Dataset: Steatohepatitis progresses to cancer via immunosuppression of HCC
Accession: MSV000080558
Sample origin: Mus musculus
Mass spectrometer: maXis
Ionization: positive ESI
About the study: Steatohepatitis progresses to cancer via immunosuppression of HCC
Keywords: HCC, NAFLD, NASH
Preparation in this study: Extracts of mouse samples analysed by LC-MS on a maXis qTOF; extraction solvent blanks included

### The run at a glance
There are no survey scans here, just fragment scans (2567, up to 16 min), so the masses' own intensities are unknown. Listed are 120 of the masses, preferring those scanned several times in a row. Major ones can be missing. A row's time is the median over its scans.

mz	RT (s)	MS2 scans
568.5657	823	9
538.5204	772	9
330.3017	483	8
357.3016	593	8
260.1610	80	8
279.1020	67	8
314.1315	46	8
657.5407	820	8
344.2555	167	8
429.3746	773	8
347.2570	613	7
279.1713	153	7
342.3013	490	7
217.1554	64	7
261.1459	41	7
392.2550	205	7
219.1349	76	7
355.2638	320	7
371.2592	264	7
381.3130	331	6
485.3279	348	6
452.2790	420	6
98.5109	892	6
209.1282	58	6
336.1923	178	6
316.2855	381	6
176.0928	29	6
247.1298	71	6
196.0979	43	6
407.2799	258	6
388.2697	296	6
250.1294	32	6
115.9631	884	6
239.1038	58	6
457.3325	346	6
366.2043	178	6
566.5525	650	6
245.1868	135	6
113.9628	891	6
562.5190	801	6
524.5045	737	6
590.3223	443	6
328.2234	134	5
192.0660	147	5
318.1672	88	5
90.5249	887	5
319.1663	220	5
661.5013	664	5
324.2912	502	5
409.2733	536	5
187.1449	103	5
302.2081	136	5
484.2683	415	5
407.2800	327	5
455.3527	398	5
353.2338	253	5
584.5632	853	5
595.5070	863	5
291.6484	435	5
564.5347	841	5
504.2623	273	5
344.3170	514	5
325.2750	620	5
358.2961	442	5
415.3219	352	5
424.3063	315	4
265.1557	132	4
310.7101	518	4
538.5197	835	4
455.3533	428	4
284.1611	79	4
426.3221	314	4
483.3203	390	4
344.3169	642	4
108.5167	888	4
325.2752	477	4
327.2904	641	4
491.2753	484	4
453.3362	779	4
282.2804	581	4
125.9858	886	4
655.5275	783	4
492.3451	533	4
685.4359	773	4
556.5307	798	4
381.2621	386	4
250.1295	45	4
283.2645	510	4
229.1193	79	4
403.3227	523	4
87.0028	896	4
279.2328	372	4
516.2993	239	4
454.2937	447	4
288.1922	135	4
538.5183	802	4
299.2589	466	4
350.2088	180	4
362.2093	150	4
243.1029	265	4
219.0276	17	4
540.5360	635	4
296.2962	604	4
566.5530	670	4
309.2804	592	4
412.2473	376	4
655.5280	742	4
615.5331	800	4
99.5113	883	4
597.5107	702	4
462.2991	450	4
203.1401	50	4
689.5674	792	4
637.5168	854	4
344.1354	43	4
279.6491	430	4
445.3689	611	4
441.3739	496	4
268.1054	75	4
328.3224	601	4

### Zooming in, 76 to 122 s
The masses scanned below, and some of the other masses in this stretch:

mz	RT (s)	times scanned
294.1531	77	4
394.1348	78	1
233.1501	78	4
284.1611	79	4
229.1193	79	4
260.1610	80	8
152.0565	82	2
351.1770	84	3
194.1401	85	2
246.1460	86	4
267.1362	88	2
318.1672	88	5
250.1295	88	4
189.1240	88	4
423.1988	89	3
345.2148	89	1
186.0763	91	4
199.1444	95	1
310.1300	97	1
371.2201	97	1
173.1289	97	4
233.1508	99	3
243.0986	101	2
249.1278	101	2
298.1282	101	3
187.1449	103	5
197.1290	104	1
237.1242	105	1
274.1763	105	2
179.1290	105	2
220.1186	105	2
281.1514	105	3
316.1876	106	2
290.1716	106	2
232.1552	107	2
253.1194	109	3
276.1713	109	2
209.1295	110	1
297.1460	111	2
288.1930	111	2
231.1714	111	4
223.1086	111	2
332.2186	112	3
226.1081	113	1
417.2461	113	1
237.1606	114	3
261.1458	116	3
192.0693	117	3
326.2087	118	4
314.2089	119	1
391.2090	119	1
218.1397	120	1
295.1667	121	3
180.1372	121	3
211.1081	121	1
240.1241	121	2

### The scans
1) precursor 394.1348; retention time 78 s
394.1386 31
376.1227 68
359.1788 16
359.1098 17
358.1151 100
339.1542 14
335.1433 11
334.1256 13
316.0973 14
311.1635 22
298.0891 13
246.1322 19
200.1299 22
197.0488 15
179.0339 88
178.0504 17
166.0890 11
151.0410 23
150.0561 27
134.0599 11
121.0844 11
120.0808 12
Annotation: Neutral losses: H2O to 376.1227. Low-mass fragments fit 121.0844 C5H13O3+, 120.0808 C8H10N+. No formula scored well. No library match.

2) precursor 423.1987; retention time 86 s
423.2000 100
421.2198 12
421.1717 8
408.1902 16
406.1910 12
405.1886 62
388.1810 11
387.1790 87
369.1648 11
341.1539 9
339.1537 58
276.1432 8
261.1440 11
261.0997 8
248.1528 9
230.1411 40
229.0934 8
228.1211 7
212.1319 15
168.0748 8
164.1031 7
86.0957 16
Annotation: Best ion formula, uncertain: C17H31N2O10+.
Fragment ions:
423.2000: precursor
405.1886: C17H29N2O9+
387.1790: C17H27N2O8+
369.1648: C17H25N2O7+
341.1539: C12H25N2O9+
339.1537: C16H23N2O6+
276.1432: C12H22NO6+
261.1440: C11H21N2O5+
229.0934: C7H17O8+
228.1211: C11H18NO4+
86.0957: C5H12N+

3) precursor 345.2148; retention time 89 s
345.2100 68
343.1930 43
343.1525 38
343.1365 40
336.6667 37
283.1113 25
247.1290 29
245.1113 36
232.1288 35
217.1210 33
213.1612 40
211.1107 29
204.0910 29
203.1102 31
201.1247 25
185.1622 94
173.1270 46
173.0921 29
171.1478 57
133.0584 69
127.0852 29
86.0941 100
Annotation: Best ion formula, uncertain: C15H29N4O5+. The call may need more than this one scan.

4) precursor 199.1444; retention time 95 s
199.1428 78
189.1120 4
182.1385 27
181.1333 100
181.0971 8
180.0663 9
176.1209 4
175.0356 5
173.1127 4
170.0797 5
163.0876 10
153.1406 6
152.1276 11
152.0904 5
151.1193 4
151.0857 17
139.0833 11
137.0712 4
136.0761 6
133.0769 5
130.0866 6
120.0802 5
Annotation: Ion C10H19N2O2+, likely [M+H]+ of C10H18N2O2; structure open.
Fragment ions:
199.1428: precursor
181.1333: C10H17N2O+
151.0857: C8H11N2O+
137.0712: C7H9N2O+
136.0761: C8H10NO+
133.0769: C8H9N2+
130.0866: C6H12NO2+
120.0802: C8H10N+

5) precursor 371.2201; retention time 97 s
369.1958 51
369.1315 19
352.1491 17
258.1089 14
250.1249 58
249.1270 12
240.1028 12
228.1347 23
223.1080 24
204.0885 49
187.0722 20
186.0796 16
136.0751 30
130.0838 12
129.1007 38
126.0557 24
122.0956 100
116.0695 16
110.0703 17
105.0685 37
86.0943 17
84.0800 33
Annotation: Low-mass fragments fit 126.0557 C6H8NO2+, 116.0695 C5H10NO2+, 84.0800 C5H10N+. No formula scored well. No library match.

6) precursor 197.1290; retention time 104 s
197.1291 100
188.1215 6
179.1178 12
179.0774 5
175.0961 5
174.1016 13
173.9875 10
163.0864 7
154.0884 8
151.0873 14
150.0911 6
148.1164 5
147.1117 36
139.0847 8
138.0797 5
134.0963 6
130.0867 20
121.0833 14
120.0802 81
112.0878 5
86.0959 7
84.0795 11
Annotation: Ion formula C10H17N2O2+; adduct and structure open.
Fragment ions:
197.1291: precursor
179.1178: C10H15N2O+
163.0864: C9H11N2O+
151.0873: C8H11N2O+
150.0911: C9H12NO+
147.1117: C6H15N2O2+
134.0963: C9H12N+
130.0867: C6H12NO2+
120.0802: C8H10N+
86.0959: C5H12N+
84.0795: C5H10N+

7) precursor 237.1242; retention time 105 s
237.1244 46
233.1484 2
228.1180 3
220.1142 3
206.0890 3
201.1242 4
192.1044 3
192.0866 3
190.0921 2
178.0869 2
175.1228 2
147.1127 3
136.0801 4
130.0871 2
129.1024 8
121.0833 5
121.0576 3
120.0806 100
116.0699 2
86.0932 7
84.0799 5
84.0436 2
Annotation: Ion C12H17N2O3+, likely [M+H]+ of C12H16N2O3; structure open. Class: Carboxylic acids and derivatives.
Fragment ions:
237.1244: precursor
129.1024: C6H13N2O+
120.0806: C8H10N+
84.0799: C5H10N+

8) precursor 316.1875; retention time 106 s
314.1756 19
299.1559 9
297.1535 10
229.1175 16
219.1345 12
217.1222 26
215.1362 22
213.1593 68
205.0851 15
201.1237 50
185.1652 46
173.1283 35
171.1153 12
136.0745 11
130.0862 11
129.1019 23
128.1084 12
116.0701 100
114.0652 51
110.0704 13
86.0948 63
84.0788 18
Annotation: Ion C14H26N3O5+, likely [M+H]+ of C14H25N3O5; structure open.
Fragment ions:
229.1175: C10H17N2O4+
219.1345: C9H19N2O4+
213.1593: C11H21N2O2+
205.0851: C12H13O3+
201.1237: C9H17N2O3+
185.1652: C10H21N2O+
173.1283: C8H17N2O2+
171.1153: C13H15+
136.0745: C8H10NO+
130.0862: C6H12NO2+
129.1019: C6H13N2O+
116.0701: C5H10NO2+
114.0652: C4H8N3O+
110.0704: C5H8N3+

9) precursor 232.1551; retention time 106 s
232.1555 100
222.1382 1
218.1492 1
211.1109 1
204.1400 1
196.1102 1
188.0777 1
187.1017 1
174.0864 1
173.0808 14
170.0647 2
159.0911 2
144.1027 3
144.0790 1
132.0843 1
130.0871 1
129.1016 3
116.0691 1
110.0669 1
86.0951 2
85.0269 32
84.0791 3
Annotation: Fragments are those of a acylcarnitine. Mass fits CAR 4:0, C11H21NO4, as [M+H]+.
Fragment ions:
232.1555: precursor
173.0808: C8H13O4+
144.1027: C7H14NO2+
86.0951: C5H12N+

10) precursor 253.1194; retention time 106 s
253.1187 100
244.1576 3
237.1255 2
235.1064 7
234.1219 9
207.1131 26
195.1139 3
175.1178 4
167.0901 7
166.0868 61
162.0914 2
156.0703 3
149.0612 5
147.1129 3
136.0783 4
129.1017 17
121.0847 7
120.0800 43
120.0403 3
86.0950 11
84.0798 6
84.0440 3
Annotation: Level 3: C12H16N2O4 | [M+H]+ | Ser-phe or isomer | c1cccc(CC(NC(=O)C(N)CO)C(=O)O)c1. Class: Organic acids and derivatives > Carboxylic acids and derivatives.
Fragment ions:
253.1187: precursor
235.1064: C12H15N2O3+
207.1131: C11H15N2O2+
195.1139: C10H15N2O2+
166.0868: C9H12NO2+
162.0914: C10H12NO+
129.1017: C6H13N2O+
120.0800: C8H10N+
86.0950: C5H12N+
84.0798: C5H10N+
84.0440: C4H6NO+

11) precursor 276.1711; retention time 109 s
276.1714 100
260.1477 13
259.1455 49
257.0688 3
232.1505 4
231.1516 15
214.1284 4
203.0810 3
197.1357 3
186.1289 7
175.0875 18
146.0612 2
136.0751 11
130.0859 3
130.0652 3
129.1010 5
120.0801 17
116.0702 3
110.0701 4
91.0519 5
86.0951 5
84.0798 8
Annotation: Ion formula C15H22N3O2+; adduct and structure open. Class: Carboxylic acids and derivatives.
Chance of each structure for C15H21N3O2 [M+H]+:
3-(4-aminobutyl)-6-benzylpiperazine-2,5-dione, NCCCCC1NC(=O)C(Cc2ccccc2)NC1=O (0.41)
other (0.59)
Fragment ions:
276.1714: precursor
259.1455: C15H19N2O2+
203.0810: C11H11N2O2+
186.1289: C13H16N+
175.0875: C10H11N2O+
146.0612: C9H8NO+
136.0751: C8H10NO+
130.0859: C6H12NO2+
130.0652: C9H8N+
129.1010: C6H13N2O+
120.0801: C8H10N+
116.0702: C5H10NO2+
110.0701: C5H8N3+
86.0951: C5H12N+
84.0798: C5H10N+

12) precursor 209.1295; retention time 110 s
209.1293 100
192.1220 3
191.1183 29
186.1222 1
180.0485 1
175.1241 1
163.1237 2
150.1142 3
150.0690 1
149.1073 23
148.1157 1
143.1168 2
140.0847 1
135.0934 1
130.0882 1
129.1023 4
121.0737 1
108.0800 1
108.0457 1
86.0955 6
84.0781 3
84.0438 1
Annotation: Ion formula C11H17N2O2+; adduct and structure open.
Fragment ions:
209.1293: precursor
191.1183: C11H15N2O+
163.1237: C10H15N2+
149.1073: C9H13N2+
143.1168: C7H15N2O+
129.1023: C6H13N2O+
86.0955: C5H12N+

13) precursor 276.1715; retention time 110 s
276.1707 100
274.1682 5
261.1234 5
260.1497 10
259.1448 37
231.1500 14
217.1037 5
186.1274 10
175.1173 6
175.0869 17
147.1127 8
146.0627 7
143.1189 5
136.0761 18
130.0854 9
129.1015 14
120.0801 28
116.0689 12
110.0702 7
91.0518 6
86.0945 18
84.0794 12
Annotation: Ion C15H22N3O2+, likely [M+H]+ of C15H21N3O2; structure open.
Fragment ions:
276.1707: precursor
259.1448: C15H19N2O2+
231.1500: C14H19N2O+
186.1274: C13H16N+
175.0869: C10H11N2O+
147.1127: C6H15N2O2+
143.1189: C7H15N2O+
136.0761: C8H10NO+
130.0854: C6H12NO2+
129.1015: C6H13N2O+
120.0801: C8H10N+
110.0702: C5H8N3+
84.0794: C5H10N+

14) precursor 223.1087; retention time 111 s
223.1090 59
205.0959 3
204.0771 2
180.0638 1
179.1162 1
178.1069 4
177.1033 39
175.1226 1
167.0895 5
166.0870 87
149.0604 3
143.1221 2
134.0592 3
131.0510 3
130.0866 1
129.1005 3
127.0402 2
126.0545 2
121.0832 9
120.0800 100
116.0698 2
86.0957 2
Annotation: Level 2: Glycyl-L-phenylalanine | C11H14N2O3 | [M+H]+ | NCC(=O)NC(Cc1ccccc1)C(=O)O Regioisomers cannot be ruled out by MS2. Belongs to Organic acids and derivatives > Carboxylic acids and derivatives.
Fragment ions:
223.1090: precursor
205.0959: C11H13N2O2+
177.1033: C10H13N2O+
166.0870: C9H12NO2+ (*NC(Cc1ccccc1)C(=O)O)
149.0604: C9H9O2+ (*C(Cc1ccccc1)C(=O)O)
120.0800: C8H10N+ phenylalanine immonium

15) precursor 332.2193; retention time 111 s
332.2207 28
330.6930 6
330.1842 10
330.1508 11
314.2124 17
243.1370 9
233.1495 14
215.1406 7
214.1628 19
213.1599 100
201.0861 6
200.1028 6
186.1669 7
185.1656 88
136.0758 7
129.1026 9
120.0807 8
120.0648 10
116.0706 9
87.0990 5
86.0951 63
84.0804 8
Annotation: Ion C15H30N3O5+, likely [M+H]+ of C15H29N3O5; structure open.
Chance of each structure for C15H29N3O5 [M+H]+:
Ile-Val-Thr, CCC(C)C(N)C(=O)NC(C(=O)NC(C(=O)O)C(C)O)C(C)C (0.06)
Leu-Val-Thr, CC(C)CC(N)C(=O)NC(C(=O)NC(C(=O)O)C(C)O)C(C)C (0.06)
other (0.88)
Fragment ions:
332.2207: precursor
233.1495: C10H21N2O4+
215.1406: C10H19N2O3+
213.1599: C11H21N2O2+
201.0861: C8H13N2O4+
200.1028: C8H14N3O3+
185.1656: C10H21N2O+
136.0758: C8H10NO+
129.1026: C6H13N2O+
120.0807: C8H10N+
120.0648: C4H10NO3+
116.0706: C5H10NO2+
86.0951: C5H12N+
84.0804: C5H10N+

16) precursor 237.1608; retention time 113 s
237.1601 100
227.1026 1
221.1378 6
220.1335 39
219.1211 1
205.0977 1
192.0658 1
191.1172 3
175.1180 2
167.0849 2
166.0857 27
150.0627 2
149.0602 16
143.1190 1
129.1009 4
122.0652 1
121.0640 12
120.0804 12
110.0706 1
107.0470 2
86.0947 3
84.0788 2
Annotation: Ion C13H21N2O2+, likely [M+H]+ of C13H20N2O2; structure open.
Chance of each structure for C13H20N2O2 [M+H]+:
N-(4-aminobutyl)-3-(2-hydroxyphenyl)propanamide, NCCCCNC(=O)CCc1ccccc1O (0.31)
N-(4-aminobutyl)-3-(4-hydroxyphenyl)propanimidic acid, NCCCCNC(=O)CCc1ccc(O)cc1 (0.09)
other (0.60)
Fragment ions:
237.1601: precursor
220.1335: C13H18NO2+
191.1172: C11H15N2O+
166.0857: C9H12NO2+
149.0602: C9H9O2+
129.1009: C6H13N2O+
121.0640: C8H9O+
120.0804: C8H10N+

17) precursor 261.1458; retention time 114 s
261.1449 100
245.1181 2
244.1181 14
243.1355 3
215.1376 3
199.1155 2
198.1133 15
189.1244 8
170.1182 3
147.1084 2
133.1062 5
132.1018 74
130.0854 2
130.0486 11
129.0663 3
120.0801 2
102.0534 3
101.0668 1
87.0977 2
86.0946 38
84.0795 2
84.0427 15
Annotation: Level 2: gamma-Glutamylleucine | C11H20N2O5 | [M+H]+ | CC(C)CC(N=C(O)CCC(N)C(=O)O)C(=O)O Regioisomers cannot be ruled out by MS2. Compound class: Carboxylic acids and derivatives.
Fragment ions:
261.1449: precursor
244.1181: C11H18NO5+
243.1355: C11H19N2O4+
198.1133: C10H16NO3+
170.1182: C9H16NO2+
132.1018: C6H14NO2+
130.0486: C5H8NO3+

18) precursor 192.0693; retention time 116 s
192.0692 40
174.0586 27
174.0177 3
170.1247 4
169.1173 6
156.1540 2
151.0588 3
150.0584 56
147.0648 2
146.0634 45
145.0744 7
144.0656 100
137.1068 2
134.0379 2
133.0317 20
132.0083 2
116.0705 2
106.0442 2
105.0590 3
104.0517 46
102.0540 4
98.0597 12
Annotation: Level 2: N-acetyl-dl-methionine | C7H13NO3S | [M+H]+ | N(C(C)=O)C(CCSC)C(=O)O. Belongs to Organic acids and derivatives > Carboxylic acids and derivatives.
Fragment ions:
192.0692: precursor
174.0586: C7H12NO2S+
150.0584: C5H12NO2S+
146.0634: C6H12NOS+
144.0656: C6H10NO3+
133.0317: C5H9O2S+ (*C(CCSC)C(=O)O)
104.0517: C4H10NS+
102.0540: C4H8NO2+
98.0597: C5H8NO+

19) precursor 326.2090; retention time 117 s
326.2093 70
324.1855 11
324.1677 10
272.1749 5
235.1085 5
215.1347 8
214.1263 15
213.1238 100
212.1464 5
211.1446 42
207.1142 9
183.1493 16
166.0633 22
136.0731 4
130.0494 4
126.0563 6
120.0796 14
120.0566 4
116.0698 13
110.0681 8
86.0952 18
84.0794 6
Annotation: Ion C16H28N3O4+, likely [M+H]+ of C16H27N3O4; structure open. Class: Polypeptides.
Chance of each structure for C16H27N3O4 [M+H]+:
Ile-Pro-Pro, CCC(C)C(N)C(=O)N1CCCC1C(=O)N1CCCC1C(=O)O (0.44)
Leu-Pro-Pro, CC(C)CC(N)C(=O)N1CCCC1C(=O)N1CCCC1C(=O)O (0.30)
other (0.26)
Fragment ions:
326.2093: precursor
272.1749: C16H22N3O+
213.1238: C10H17N2O3+
211.1446: C11H19N2O2+
207.1142: C11H15N2O2+
183.1493: C10H19N2O+
130.0494: C5H8NO3+
120.0796: C8H10N+
116.0698: C5H10NO2+
86.0952: C5H12N+
84.0794: C5H10N+

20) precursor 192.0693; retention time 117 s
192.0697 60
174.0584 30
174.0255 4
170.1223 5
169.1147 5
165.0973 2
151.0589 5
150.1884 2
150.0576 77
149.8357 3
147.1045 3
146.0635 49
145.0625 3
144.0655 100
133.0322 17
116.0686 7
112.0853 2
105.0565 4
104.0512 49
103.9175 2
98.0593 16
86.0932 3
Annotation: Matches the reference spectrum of N-acetyl-dl-methionine. Formula C7H13NO3S, ion [M+H]+, structure CSCCC(NC(C)=O)C(=O)O. The spectrum does not separate it from CCCC(=O)NC(CS)C(=O)O. (Organic acids and derivatives > Carboxylic acids and derivatives).
Fragment ions:
192.0697: precursor
174.0584: C7H12NO2S+
150.0576: C5H12NO2S+
146.0635: C6H12NOS+
144.0655: C6H10NO3+
133.0322: C5H9O2S+
98.0593: C5H8NO+

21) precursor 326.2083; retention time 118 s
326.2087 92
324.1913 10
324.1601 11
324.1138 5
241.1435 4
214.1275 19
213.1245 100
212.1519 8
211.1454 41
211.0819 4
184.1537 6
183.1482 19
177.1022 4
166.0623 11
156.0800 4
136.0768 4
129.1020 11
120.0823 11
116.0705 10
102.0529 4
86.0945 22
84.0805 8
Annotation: Ion C16H28N3O4+, likely [M+H]+ of C16H27N3O4; structure open. Class: Polypeptides.
Chance of each structure for C16H27N3O4 [M+H]+:
Ile-Pro-Pro, CCC(C)C(N)C(=O)N1CCCC1C(=O)N1CCCC1C(=O)O (0.47)
Leu-Pro-Pro, CC(C)CC(N)C(=O)N1CCCC1C(=O)N1CCCC1C(=O)O (0.32)
other (0.21)
Fragment ions:
326.2087: precursor
213.1245: C10H17N2O3+
211.1454: C11H19N2O2+
183.1482: C10H19N2O+
129.1020: C6H13N2O+
116.0705: C5H10NO2+
84.0805: C5H10N+

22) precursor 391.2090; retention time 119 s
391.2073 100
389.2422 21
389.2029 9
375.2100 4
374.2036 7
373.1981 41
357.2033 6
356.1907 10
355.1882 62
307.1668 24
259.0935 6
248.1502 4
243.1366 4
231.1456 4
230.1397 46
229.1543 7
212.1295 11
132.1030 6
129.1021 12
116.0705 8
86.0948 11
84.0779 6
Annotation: Ion C17H31N2O8+, likely [M+H]+ of C17H30N2O8; structure open. Class: Carboxylic acids and derivatives.
Fragment ions:
391.2073: precursor
373.1981: C17H29N2O7+
355.1882: C17H27N2O6+
307.1668: C16H23N2O4+
259.0935: C10H15N2O6+
248.1502: C11H22NO5+
243.1366: C16H19O2+
230.1397: C11H20NO4+
229.1543: C11H21N2O3+
212.1295: C11H18NO3+
132.1030: C6H14NO2+
129.1021: C6H13N2O+
116.0705: C5H10NO2+

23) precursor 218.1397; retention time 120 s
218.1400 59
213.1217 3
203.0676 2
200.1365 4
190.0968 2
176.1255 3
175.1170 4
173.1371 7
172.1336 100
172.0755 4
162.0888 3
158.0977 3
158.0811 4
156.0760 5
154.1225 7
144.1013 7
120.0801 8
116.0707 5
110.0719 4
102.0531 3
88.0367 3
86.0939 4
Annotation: Ion formula C10H20NO4+; adduct and structure open. Class: Carboxylic acids and derivatives.
Fragment ions:
218.1400: precursor
172.1336: C9H18NO2+
154.1225: C9H16NO+
144.1013: C7H14NO2+
120.0801: C8H10N+
116.0707: C5H10NO2+

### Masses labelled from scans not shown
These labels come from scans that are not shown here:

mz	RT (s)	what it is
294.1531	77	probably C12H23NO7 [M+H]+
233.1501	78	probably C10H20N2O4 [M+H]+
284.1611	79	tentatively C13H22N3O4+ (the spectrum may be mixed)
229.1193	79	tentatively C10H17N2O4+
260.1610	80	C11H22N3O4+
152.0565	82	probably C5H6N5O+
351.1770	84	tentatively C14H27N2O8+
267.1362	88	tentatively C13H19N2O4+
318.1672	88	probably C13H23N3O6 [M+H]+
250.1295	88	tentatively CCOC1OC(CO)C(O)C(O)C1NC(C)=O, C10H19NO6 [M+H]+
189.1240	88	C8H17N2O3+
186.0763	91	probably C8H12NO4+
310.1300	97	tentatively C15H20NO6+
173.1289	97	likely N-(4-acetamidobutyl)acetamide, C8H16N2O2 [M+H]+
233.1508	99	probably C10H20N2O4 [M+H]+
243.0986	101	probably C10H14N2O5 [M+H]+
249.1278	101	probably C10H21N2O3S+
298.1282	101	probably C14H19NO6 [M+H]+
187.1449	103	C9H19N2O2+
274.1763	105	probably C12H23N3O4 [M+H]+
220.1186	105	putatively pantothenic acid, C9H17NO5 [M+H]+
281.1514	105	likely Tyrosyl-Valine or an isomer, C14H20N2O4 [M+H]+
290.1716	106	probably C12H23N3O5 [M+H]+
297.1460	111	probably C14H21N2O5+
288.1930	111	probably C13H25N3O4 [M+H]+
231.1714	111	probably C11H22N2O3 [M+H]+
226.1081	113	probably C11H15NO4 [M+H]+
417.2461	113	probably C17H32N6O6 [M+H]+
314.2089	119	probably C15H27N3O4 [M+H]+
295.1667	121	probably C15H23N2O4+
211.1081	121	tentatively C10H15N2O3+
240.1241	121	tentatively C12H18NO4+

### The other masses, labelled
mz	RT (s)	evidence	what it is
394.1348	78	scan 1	unknown
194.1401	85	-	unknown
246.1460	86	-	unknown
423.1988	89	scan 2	tentatively C17H31N2O10+
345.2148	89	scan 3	tentatively C15H29N4O5+
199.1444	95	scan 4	probably C10H18N2O2 [M+H]+
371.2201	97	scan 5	unknown
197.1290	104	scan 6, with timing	probably [M+H-2H2O]+ of the molecule that gives 233.1508 (C10H20N2O4)
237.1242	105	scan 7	probably C12H16N2O3 [M+H]+
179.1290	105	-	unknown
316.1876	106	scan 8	probably C14H25N3O5 [M+H]+
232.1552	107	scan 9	CAR 4:0, C11H21NO4 [M+H]+
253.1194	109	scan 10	tentatively Ser-phe or an isomer, C12H16N2O4 [M+H]+
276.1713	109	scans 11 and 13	probably C15H21N3O2 [M+H]+
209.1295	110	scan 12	C11H17N2O2+
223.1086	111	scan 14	putatively Glycyl-L-phenylalanine, C11H14N2O3 [M+H]+
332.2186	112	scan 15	probably C15H29N3O5 [M+H]+
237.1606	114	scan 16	probably C13H20N2O2 [M+H]+
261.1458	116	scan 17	putatively gamma-Glutamylleucine or an isomer, C11H20N2O5 [M+H]+
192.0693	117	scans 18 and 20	putatively N-acetyl-dl-methionine, C7H13NO3S [M+H]+
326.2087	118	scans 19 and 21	probably C16H27N3O4 [M+H]+
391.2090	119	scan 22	probably C17H30N2O8 [M+H]+
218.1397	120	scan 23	C10H20NO4+
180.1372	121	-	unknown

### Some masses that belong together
- At 99 s, 2 masses probably come from one molecule, C10H20N2O4: 233.1508 [M+H]+ and 197.1290 [M+H-2H2O]+.